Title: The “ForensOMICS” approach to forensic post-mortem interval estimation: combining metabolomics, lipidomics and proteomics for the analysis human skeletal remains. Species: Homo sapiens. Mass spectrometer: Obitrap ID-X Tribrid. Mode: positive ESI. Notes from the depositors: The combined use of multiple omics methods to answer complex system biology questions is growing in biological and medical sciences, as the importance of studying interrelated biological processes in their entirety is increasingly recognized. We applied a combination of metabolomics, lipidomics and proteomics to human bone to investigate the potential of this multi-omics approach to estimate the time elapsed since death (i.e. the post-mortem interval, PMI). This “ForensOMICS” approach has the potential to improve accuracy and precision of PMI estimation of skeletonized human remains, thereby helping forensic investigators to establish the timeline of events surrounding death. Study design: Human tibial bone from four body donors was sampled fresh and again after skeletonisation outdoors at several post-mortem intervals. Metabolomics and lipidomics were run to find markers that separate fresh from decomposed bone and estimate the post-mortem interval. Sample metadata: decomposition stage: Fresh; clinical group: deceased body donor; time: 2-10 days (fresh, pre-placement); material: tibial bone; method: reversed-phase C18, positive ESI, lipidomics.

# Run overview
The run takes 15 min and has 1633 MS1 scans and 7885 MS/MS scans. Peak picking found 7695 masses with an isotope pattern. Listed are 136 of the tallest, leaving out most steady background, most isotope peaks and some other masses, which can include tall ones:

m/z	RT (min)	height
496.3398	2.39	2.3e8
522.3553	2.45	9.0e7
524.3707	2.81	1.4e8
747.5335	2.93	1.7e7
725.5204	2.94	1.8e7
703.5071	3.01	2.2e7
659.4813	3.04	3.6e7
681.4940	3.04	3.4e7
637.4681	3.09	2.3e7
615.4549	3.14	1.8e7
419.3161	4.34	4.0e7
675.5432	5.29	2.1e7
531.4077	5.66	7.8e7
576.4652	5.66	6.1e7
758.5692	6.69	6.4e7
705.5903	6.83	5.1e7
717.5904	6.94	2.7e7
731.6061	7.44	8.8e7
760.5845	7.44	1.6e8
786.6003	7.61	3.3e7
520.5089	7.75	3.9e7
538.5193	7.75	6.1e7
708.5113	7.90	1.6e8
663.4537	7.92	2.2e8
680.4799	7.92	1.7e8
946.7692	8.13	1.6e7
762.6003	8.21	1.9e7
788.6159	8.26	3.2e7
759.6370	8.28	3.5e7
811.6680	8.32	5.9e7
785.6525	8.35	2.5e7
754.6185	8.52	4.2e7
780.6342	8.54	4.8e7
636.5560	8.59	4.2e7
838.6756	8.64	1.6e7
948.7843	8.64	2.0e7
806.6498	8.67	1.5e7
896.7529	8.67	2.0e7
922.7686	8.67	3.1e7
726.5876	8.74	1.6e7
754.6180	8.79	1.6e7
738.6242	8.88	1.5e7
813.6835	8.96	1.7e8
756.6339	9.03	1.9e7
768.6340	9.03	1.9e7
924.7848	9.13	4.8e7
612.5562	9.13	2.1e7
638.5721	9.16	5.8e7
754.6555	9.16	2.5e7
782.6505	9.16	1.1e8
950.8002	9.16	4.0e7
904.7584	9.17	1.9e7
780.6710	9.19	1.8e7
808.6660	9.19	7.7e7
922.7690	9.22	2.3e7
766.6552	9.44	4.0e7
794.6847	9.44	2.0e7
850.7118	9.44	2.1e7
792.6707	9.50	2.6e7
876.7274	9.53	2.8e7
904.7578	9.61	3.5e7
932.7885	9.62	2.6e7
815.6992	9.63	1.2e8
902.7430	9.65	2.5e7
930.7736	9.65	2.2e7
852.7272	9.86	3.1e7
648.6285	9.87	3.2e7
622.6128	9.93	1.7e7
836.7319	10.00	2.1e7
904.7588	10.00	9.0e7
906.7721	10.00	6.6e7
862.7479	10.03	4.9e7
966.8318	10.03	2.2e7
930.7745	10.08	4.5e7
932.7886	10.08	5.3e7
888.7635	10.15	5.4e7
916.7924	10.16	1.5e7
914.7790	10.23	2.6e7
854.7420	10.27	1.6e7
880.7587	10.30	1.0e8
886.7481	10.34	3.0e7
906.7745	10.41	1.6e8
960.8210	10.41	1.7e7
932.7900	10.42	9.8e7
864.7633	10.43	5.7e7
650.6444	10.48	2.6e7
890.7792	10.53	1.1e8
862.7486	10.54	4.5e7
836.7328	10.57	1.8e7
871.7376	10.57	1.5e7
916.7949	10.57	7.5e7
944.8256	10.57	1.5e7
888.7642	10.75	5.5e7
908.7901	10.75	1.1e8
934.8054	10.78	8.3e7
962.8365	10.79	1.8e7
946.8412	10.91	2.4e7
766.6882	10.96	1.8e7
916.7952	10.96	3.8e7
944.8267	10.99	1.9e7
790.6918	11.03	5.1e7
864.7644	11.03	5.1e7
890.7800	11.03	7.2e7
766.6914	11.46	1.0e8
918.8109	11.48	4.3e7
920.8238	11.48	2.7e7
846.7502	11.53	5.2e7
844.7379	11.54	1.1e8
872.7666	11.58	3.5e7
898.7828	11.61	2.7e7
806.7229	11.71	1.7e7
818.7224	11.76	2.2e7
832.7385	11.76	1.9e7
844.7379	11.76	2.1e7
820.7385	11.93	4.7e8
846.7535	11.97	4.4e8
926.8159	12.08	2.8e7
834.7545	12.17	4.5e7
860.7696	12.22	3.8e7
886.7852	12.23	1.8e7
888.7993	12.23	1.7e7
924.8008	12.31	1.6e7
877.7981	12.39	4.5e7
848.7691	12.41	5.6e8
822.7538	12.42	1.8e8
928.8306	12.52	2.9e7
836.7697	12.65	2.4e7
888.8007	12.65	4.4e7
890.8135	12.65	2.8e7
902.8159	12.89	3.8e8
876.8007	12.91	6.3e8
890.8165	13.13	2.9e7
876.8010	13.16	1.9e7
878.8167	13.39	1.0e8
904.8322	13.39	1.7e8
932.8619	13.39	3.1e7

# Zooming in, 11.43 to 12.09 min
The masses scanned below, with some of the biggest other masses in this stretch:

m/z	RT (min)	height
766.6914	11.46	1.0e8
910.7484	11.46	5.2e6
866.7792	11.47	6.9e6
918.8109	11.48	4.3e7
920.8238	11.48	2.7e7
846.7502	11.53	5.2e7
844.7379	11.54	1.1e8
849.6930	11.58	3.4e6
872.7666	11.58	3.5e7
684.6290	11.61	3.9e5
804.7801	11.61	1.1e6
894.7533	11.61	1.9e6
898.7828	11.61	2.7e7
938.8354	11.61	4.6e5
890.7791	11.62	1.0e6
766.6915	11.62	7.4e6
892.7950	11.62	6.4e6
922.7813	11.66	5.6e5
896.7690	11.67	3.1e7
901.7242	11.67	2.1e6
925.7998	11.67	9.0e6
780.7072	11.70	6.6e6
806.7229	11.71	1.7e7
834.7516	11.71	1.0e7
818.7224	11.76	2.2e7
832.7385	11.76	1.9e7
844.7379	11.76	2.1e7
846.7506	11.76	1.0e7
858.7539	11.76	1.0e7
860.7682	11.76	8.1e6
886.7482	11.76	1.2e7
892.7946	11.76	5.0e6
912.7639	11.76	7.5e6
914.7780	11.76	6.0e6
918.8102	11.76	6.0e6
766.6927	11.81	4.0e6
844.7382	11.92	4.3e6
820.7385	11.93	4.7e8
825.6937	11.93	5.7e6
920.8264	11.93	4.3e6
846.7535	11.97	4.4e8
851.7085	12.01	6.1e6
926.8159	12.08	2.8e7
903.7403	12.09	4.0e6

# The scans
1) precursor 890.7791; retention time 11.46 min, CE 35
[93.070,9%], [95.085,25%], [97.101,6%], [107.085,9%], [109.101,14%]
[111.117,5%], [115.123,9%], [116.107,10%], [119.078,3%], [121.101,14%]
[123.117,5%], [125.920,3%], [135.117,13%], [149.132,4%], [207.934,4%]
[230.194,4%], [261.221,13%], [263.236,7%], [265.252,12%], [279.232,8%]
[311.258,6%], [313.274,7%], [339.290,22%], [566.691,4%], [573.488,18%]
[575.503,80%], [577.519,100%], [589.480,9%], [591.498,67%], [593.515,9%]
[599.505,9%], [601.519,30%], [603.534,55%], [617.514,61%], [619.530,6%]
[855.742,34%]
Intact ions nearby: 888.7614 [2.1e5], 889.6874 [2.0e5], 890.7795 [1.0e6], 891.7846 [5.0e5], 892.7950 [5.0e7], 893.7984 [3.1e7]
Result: The ion is C55H104NO7+. (p = 1.00). Class: Glycerolipids.
Peak formulas, by exact mass:
93.070: C7H9+
95.085: C7H11+
97.101: C7H13+
107.085: C8H11+
109.101: C8H13+
111.117: C8H15+
121.101: C9H13+
123.117: C9H15+
135.117: C10H15+
261.221: C18H29O+
263.236: C18H31O+
265.252: C18H33O+
279.232: C18H31O2+
311.258: C19H35O3+
313.274: C19H37O3+
339.290: C24H37N+•
573.488: C37H65O4+
575.503: C37H67O4+
577.519: C37H69O4+
589.480: C37H65O5+
591.498: C37H67O5+
593.515: C37H69O5+
601.519: C39H69O4+
603.534: C39H71O4+
617.514: C39H69O5+
619.530: C39H71O5+
855.742: C55H99O6+ (H2O + NH3 lost)

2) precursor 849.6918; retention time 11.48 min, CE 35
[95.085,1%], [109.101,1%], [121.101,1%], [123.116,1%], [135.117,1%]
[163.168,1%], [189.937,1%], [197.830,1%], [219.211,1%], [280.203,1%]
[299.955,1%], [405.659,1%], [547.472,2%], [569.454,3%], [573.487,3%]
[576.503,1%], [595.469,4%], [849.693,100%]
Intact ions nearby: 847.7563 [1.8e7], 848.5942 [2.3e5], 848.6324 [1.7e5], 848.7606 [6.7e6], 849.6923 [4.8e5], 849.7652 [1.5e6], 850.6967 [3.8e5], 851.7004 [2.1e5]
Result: Best ion formula, uncertain: C53H94NaO6+.
Peak formulas, by exact mass:
95.085: C7H11+
109.101: C8H13+
121.101: C9H13+
123.116: C9H15+
135.117: C10H15+
219.211: C16H27+
280.203: C17H28O3+•
547.472: C35H63O4+
573.487: C37H65O4+
849.693: precursor

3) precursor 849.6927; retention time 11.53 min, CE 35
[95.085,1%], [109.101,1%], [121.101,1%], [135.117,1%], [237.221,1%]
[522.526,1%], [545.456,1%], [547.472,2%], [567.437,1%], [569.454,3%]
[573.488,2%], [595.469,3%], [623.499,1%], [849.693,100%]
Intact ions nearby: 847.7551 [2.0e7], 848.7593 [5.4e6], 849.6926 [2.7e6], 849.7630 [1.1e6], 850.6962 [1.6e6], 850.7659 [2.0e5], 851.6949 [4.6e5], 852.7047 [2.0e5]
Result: Best ion formula, uncertain: C53H94NaO6+.
Peak formulas, by exact mass:
95.085: C7H11+
109.101: C8H13+
121.101: C9H13+
135.117: C10H15+
237.221: C16H29O+
545.456: C35H61O4+
547.472: C35H63O4+
573.488: C37H65O4+
623.499: C39H68NaO4+
849.693: precursor

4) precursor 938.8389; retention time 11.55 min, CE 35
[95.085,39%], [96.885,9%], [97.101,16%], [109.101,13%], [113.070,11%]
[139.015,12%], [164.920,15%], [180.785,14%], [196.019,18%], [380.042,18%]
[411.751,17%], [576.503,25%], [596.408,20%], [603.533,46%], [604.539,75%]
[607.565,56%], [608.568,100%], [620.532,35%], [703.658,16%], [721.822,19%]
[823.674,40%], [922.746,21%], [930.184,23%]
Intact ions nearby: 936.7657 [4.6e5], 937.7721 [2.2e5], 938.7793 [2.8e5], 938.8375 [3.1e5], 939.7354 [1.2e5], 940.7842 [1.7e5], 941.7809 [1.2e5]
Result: Small ions: 113.070 C5H9N2O+, 109.101 C8H13+, 97.101 C7H13+, 95.085 C7H11+.

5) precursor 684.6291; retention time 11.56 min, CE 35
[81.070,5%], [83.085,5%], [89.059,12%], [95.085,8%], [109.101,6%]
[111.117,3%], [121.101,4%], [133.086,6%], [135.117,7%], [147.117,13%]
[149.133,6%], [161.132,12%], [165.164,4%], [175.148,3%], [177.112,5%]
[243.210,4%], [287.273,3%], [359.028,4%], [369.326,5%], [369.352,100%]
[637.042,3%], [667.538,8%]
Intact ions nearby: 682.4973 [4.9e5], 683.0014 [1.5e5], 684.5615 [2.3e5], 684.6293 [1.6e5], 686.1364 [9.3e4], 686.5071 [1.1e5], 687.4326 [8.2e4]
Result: Likely the lipid CE 18:1;O (C45H78O3, [M+NH4]+). (p = 0.89) The spectrum may be mixed.
Peak formulas, by exact mass:
81.070: C6H9+
83.085: C6H11+
95.085: C7H11+
109.101: C8H13+
121.101: C9H13+
135.117: C10H15+
147.117: C11H15+
149.133: C11H17+
161.132: C12H17+
165.164: C12H21+
369.352: C27H45+

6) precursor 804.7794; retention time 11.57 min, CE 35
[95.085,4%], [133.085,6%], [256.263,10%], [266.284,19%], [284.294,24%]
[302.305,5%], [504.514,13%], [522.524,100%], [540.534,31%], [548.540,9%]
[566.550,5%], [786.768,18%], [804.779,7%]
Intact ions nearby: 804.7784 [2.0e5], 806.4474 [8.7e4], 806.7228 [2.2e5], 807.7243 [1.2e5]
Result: C52H102NO4+; most likely C52H101NO4 as [M+H]+. No structure assigned. (p = 0.71). Class: Sphingolipids.
Peak formulas, by exact mass:
256.263: C16H34NO+
266.284: C18H36N+
284.294: C18H38NO+
302.305: C18H40NO2+
504.514: C34H66NO+
522.524: C34H68NO2+
540.534: C34H70NO3+
548.540: C36H70NO2+
566.550: C36H72NO3+
786.768: C52H100NO3+ (H2O lost)
804.779: precursor

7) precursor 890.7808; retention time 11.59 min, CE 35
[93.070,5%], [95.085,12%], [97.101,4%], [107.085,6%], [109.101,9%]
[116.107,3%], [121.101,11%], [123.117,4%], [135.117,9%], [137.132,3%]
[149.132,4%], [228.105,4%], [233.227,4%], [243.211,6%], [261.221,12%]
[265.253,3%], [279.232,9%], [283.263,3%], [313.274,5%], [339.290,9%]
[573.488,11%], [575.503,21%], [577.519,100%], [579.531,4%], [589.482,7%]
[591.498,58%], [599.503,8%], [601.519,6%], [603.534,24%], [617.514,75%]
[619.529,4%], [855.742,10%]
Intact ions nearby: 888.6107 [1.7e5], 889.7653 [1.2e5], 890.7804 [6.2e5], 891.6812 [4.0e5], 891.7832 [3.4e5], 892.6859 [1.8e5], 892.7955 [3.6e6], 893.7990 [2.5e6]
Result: C55H104NO7+; most likely C55H100O7 as [M+NH4]+. No structure assigned. (p = 0.97). Class: Glycerolipids.
Peak formulas, by exact mass:
93.070: C7H9+
95.085: C7H11+
97.101: C7H13+
107.085: C8H11+
109.101: C8H13+
121.101: C9H13+
135.117: C10H15+
243.211: C18H27+
261.221: C18H29O+
279.232: C18H31O2+
313.274: C19H37O3+
339.290: C21H39O3+
573.488: C37H65O4+
575.503: C37H67O4+
577.519: C37H69O4+
589.482: C37H65O5+
591.498: C37H67O5+
601.519: C39H69O4+
603.534: C39H71O4+
617.514: C39H69O5+
855.742: C55H99O6+ (H2O + NH3 lost)

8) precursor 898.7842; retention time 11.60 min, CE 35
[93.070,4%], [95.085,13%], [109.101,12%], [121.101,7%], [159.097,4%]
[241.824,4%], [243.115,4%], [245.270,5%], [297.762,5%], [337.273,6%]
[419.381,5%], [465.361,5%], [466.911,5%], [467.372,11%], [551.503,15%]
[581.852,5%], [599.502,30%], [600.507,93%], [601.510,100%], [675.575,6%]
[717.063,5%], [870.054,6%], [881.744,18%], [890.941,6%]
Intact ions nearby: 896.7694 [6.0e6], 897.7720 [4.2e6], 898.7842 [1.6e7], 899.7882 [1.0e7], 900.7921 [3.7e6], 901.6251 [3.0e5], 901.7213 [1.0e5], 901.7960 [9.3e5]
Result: Best ion formula, uncertain: C57H104NO6+.

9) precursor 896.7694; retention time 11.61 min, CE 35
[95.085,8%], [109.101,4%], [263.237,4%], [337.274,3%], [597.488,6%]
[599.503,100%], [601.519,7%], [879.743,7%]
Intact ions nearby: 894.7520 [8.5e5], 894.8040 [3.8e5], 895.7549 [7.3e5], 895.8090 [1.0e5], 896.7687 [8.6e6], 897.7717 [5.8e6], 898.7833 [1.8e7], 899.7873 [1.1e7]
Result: Level 3: TG 54:6 | C57H98O6 | [M+NH4]+.
Peak formulas, by exact mass:
95.085: C7H11+
263.237: C18H31O+
597.488: C39H65O4+
599.503: C39H67O4+
601.519: C39H69O4+
879.743: C57H99O6+ (NH3 lost)

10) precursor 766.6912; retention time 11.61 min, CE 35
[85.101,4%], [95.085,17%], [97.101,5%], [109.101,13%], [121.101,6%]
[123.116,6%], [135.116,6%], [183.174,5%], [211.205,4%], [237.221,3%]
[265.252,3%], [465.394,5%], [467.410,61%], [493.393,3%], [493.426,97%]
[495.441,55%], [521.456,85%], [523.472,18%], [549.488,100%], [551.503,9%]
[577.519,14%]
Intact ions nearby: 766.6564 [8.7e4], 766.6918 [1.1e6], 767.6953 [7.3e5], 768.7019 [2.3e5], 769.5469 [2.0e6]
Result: triacylglycerol; TG 44:1; C47H88O6; [M+NH4]+.
Peak formulas, by exact mass:
85.101: C6H13+
95.085: C7H11+
97.101: C7H13+
109.101: C8H13+
121.101: C9H13+
123.116: C9H15+
135.116: C10H15+
183.174: C12H23O+
465.394: C29H53O4+
467.410: C29H55O4+
493.426: C31H57O4+
495.441: C31H59O4+
521.456: C33H61O4+
523.472: C33H63O4+
549.488: C35H65O4+
551.503: C35H67O4+
577.519: C37H69O4+

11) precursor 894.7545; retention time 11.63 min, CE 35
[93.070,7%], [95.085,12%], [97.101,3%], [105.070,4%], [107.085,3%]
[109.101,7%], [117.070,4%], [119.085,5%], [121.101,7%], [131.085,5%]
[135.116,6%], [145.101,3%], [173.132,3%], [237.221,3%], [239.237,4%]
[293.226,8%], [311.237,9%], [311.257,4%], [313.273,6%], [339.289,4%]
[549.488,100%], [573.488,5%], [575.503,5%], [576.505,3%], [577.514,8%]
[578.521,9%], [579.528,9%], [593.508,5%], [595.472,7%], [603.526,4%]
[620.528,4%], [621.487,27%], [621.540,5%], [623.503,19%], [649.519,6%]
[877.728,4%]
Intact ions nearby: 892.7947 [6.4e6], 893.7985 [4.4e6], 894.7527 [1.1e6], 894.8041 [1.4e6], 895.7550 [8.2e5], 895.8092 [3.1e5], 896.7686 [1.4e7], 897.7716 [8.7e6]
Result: C57H100NO6+; most likely C57H96O6 as [M+NH4]+. No structure assigned. (p = 0.95). Class: Glycerolipids.
Peak formulas, by exact mass:
93.070: C7H9+
95.085: C7H11+
105.070: C8H9+
109.101: C8H13+
117.070: C9H9+
119.085: C9H11+
121.101: C9H13+
131.085: C10H11+
135.116: C10H15+
293.226: C22H29+
311.237: C22H31O+
311.257: C19H35O3+
313.273: C19H37O3+
549.488: C35H65O4+
573.488: C37H65O4+
575.503: C37H67O4+
595.472: C39H63O4+
621.487: C41H65O4+
623.503: C41H67O4+
649.519: C43H69O4+
877.728: C57H97O6+ (NH3 lost)

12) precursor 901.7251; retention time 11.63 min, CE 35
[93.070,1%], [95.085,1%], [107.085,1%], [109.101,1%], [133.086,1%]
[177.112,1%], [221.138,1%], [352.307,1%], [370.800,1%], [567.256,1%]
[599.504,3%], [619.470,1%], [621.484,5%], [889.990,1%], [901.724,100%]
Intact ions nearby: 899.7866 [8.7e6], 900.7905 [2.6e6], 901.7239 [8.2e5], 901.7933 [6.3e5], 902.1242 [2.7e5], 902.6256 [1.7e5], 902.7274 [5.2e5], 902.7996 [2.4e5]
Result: Comes out with scan 9, and together they fit one molecule, C57H98O6, as [M+NH4]+ there and [M+Na]+ here. So this ion is probably C57H98NaO6+.
Peak formulas, by exact mass:
93.070: C7H9+
95.085: C7H11+
107.085: C8H11+
109.101: C8H13+
599.504: C39H67O4+
901.724: precursor

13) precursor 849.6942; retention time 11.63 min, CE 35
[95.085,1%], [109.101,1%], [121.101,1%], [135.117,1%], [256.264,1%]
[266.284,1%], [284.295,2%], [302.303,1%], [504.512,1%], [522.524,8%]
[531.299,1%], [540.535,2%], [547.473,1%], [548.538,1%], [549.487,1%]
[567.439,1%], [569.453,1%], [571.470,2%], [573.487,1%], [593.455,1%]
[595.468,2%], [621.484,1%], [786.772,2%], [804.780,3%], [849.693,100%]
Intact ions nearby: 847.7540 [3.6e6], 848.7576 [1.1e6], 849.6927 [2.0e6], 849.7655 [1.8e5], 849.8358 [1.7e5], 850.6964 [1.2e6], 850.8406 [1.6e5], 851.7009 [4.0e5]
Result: Best ion formula, uncertain: C53H94NaO6+.

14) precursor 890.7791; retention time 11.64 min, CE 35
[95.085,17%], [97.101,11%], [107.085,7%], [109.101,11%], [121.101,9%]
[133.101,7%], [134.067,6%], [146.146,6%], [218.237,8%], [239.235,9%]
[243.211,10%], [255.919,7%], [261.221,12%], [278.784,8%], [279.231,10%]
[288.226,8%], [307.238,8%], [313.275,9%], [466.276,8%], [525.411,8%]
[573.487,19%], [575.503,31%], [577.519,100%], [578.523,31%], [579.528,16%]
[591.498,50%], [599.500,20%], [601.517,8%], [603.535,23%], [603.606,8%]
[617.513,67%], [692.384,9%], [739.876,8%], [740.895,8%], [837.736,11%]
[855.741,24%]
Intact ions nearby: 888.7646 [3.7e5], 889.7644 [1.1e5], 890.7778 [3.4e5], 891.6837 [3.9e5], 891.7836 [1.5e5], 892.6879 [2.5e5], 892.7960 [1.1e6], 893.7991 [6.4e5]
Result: Best ion formula, uncertain: C55H104NO7+.
Peak formulas, by exact mass:
95.085: C7H11+
97.101: C7H13+
107.085: C8H11+
109.101: C8H13+
121.101: C9H13+
133.101: C10H13+
243.211: C18H27+
261.221: C18H29O+
279.231: C18H31O2+
573.487: C37H65O4+
575.503: C37H67O4+
577.519: C37H69O4+
591.498: C37H67O5+
601.517: C39H69O4+
603.535: C39H71O4+
603.606: C41H79O2+
617.513: C39H69O5+
855.741: C55H99O6+ (H2O + NH3 lost)

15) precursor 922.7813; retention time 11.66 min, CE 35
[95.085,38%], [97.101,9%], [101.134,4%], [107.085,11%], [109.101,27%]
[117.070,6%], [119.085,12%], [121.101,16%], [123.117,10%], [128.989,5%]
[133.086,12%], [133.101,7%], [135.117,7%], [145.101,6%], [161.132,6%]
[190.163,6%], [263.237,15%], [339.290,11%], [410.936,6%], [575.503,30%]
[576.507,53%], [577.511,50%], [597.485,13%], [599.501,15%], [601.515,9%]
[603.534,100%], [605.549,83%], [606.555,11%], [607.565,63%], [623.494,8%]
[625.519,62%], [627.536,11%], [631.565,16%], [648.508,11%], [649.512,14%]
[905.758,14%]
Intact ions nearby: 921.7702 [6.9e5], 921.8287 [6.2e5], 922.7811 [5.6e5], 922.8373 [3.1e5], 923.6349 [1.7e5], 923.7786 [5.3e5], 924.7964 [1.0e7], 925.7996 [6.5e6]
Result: C59H104NO6+; most likely C59H100O6 as [M+NH4]+. No structure assigned. (p = 0.86). Class: Glycerolipids. This scan alone may not settle the call.
Peak formulas, by exact mass:
95.085: C7H11+
97.101: C7H13+
107.085: C8H11+
109.101: C8H13+
117.070: C9H9+
119.085: C9H11+
121.101: C9H13+
123.117: C9H15+
133.101: C10H13+
135.117: C10H15+
145.101: C11H13+
161.132: C12H17+
263.237: C18H31O+
339.290: C24H37N+•
575.503: C37H67O4+
597.485: C39H65O4+
599.501: C39H67O4+
603.534: C39H71O4+
605.549: C39H73O4+
607.565: C39H75O4+
625.519: C41H69O4+
631.565: C41H75O4+
648.508: C43H68O4+•
905.758: C59H101O6+ (NH3 lost)

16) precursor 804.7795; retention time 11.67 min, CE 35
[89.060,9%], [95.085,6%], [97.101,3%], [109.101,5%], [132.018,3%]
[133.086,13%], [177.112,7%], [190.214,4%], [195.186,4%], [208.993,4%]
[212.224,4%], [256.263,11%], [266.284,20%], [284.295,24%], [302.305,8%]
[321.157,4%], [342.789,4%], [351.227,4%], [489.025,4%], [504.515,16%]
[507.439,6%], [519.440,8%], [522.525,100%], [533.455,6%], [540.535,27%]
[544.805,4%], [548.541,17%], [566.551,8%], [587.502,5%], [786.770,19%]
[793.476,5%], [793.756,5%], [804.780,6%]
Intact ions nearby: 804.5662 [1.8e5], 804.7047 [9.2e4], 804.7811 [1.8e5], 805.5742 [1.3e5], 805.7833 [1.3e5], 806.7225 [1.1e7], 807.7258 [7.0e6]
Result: The ion is C52H102NO4+. (p = 0.92).
Peak formulas, by exact mass:
95.085: C7H11+
109.101: C8H13+
256.263: C16H34NO+
266.284: C18H36N+
284.295: C18H38NO+
302.305: C18H40NO2+
504.515: C34H66NO+
507.439: C32H59O4+
522.525: C34H68NO2+
540.535: C34H70NO3+
548.541: C36H70NO2+
566.551: C36H72NO3+
786.770: C52H100NO3+ (H2O lost)
804.780: precursor

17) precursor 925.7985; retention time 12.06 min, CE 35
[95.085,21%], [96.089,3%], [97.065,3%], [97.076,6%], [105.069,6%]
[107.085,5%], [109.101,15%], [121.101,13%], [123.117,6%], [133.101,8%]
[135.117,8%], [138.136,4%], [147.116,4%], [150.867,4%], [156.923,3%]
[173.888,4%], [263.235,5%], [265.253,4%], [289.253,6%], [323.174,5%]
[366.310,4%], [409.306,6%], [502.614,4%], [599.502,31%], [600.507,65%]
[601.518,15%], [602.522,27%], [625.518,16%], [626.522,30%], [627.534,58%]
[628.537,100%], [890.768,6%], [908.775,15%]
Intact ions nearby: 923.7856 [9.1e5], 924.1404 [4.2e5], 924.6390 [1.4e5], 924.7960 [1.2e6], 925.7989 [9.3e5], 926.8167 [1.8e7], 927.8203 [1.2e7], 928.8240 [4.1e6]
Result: Best ion formula, uncertain: C58H105N2O6+. Another ion of the same compound would help confirm this. (p = 0.54).
Peak formulas, by exact mass:
95.085: C7H11+
97.076: C5H9N2+
105.069: C8H9+
107.085: C8H11+
109.101: C8H13+
121.101: C9H13+
123.117: C9H15+
133.101: C10H13+
135.117: C10H15+
263.235: C18H31O+
265.253: C18H33O+
289.253: C20H33O+
323.174: C20H23N2O2+
409.306: C23H41N2O4+
599.502: C39H67O4+
601.518: C39H69O4+
625.518: C41H69O4+
627.534: C41H71O4+

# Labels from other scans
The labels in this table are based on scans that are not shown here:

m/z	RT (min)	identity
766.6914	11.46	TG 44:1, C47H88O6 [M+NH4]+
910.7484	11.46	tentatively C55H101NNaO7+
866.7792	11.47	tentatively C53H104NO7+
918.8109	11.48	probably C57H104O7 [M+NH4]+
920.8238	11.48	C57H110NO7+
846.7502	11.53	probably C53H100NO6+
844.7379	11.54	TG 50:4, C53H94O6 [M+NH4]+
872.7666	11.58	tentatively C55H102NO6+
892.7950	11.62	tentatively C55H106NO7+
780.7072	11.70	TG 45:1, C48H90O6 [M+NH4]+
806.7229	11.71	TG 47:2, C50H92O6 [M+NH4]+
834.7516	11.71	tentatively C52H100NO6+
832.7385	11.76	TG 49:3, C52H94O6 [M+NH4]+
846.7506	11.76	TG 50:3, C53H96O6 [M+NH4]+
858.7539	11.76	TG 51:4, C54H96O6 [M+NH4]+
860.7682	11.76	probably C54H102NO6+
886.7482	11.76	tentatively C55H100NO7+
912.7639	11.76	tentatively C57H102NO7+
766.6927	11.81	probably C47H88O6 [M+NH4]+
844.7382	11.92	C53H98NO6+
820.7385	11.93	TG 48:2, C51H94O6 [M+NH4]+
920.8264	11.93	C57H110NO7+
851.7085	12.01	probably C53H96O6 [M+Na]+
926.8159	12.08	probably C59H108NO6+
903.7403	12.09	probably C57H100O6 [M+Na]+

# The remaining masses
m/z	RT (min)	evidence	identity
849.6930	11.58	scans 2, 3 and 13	tentatively C53H94NaO6+
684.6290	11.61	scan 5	likely CE 18:1;O, C45H78O3 [M+NH4]+ (the spectrum may be mixed)
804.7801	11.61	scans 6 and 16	probably C52H101NO4 [M+H]+
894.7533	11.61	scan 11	probably C57H96O6 [M+NH4]+
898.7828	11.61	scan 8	tentatively C57H104NO6+
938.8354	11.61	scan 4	unknown
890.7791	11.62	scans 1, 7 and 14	probably C55H100O7 [M+NH4]+
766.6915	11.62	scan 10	TG 44:1, C47H88O6 [M+NH4]+
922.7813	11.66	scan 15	probably C59H100O6 [M+NH4]+
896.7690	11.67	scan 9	TG 54:6, C57H98O6 [M+NH4]+
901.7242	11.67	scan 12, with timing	probably [M+Na]+ of the molecule that gives 896.7690 (TG 54:6)
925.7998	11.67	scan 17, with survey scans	probably an isotope peak of 924.7960, and not the ion that its scan alone suggests
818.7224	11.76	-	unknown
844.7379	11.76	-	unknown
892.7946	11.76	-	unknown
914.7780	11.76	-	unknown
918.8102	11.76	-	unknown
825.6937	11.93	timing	probably [M+Na]+ of the molecule that gives 820.7385 (TG 48:2)
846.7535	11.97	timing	probably [M+NH4]+ of the molecule that gives 851.7085 (C53H96O6)

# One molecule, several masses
- At 11.67 min, 2 masses probably come from one molecule, TG 54:6 (C57H98O6): 896.7690 [M+NH4]+ and 901.7242 [M+Na]+.
- At 11.93 min, 2 masses probably come from one molecule, TG 48:2 (C51H94O6): 820.7385 [M+NH4]+ and 825.6937 [M+Na]+.
- At 12.01 min, 2 masses probably come from one molecule, C53H96O6: 851.7085 [M+Na]+ and 846.7535 [M+NH4]+.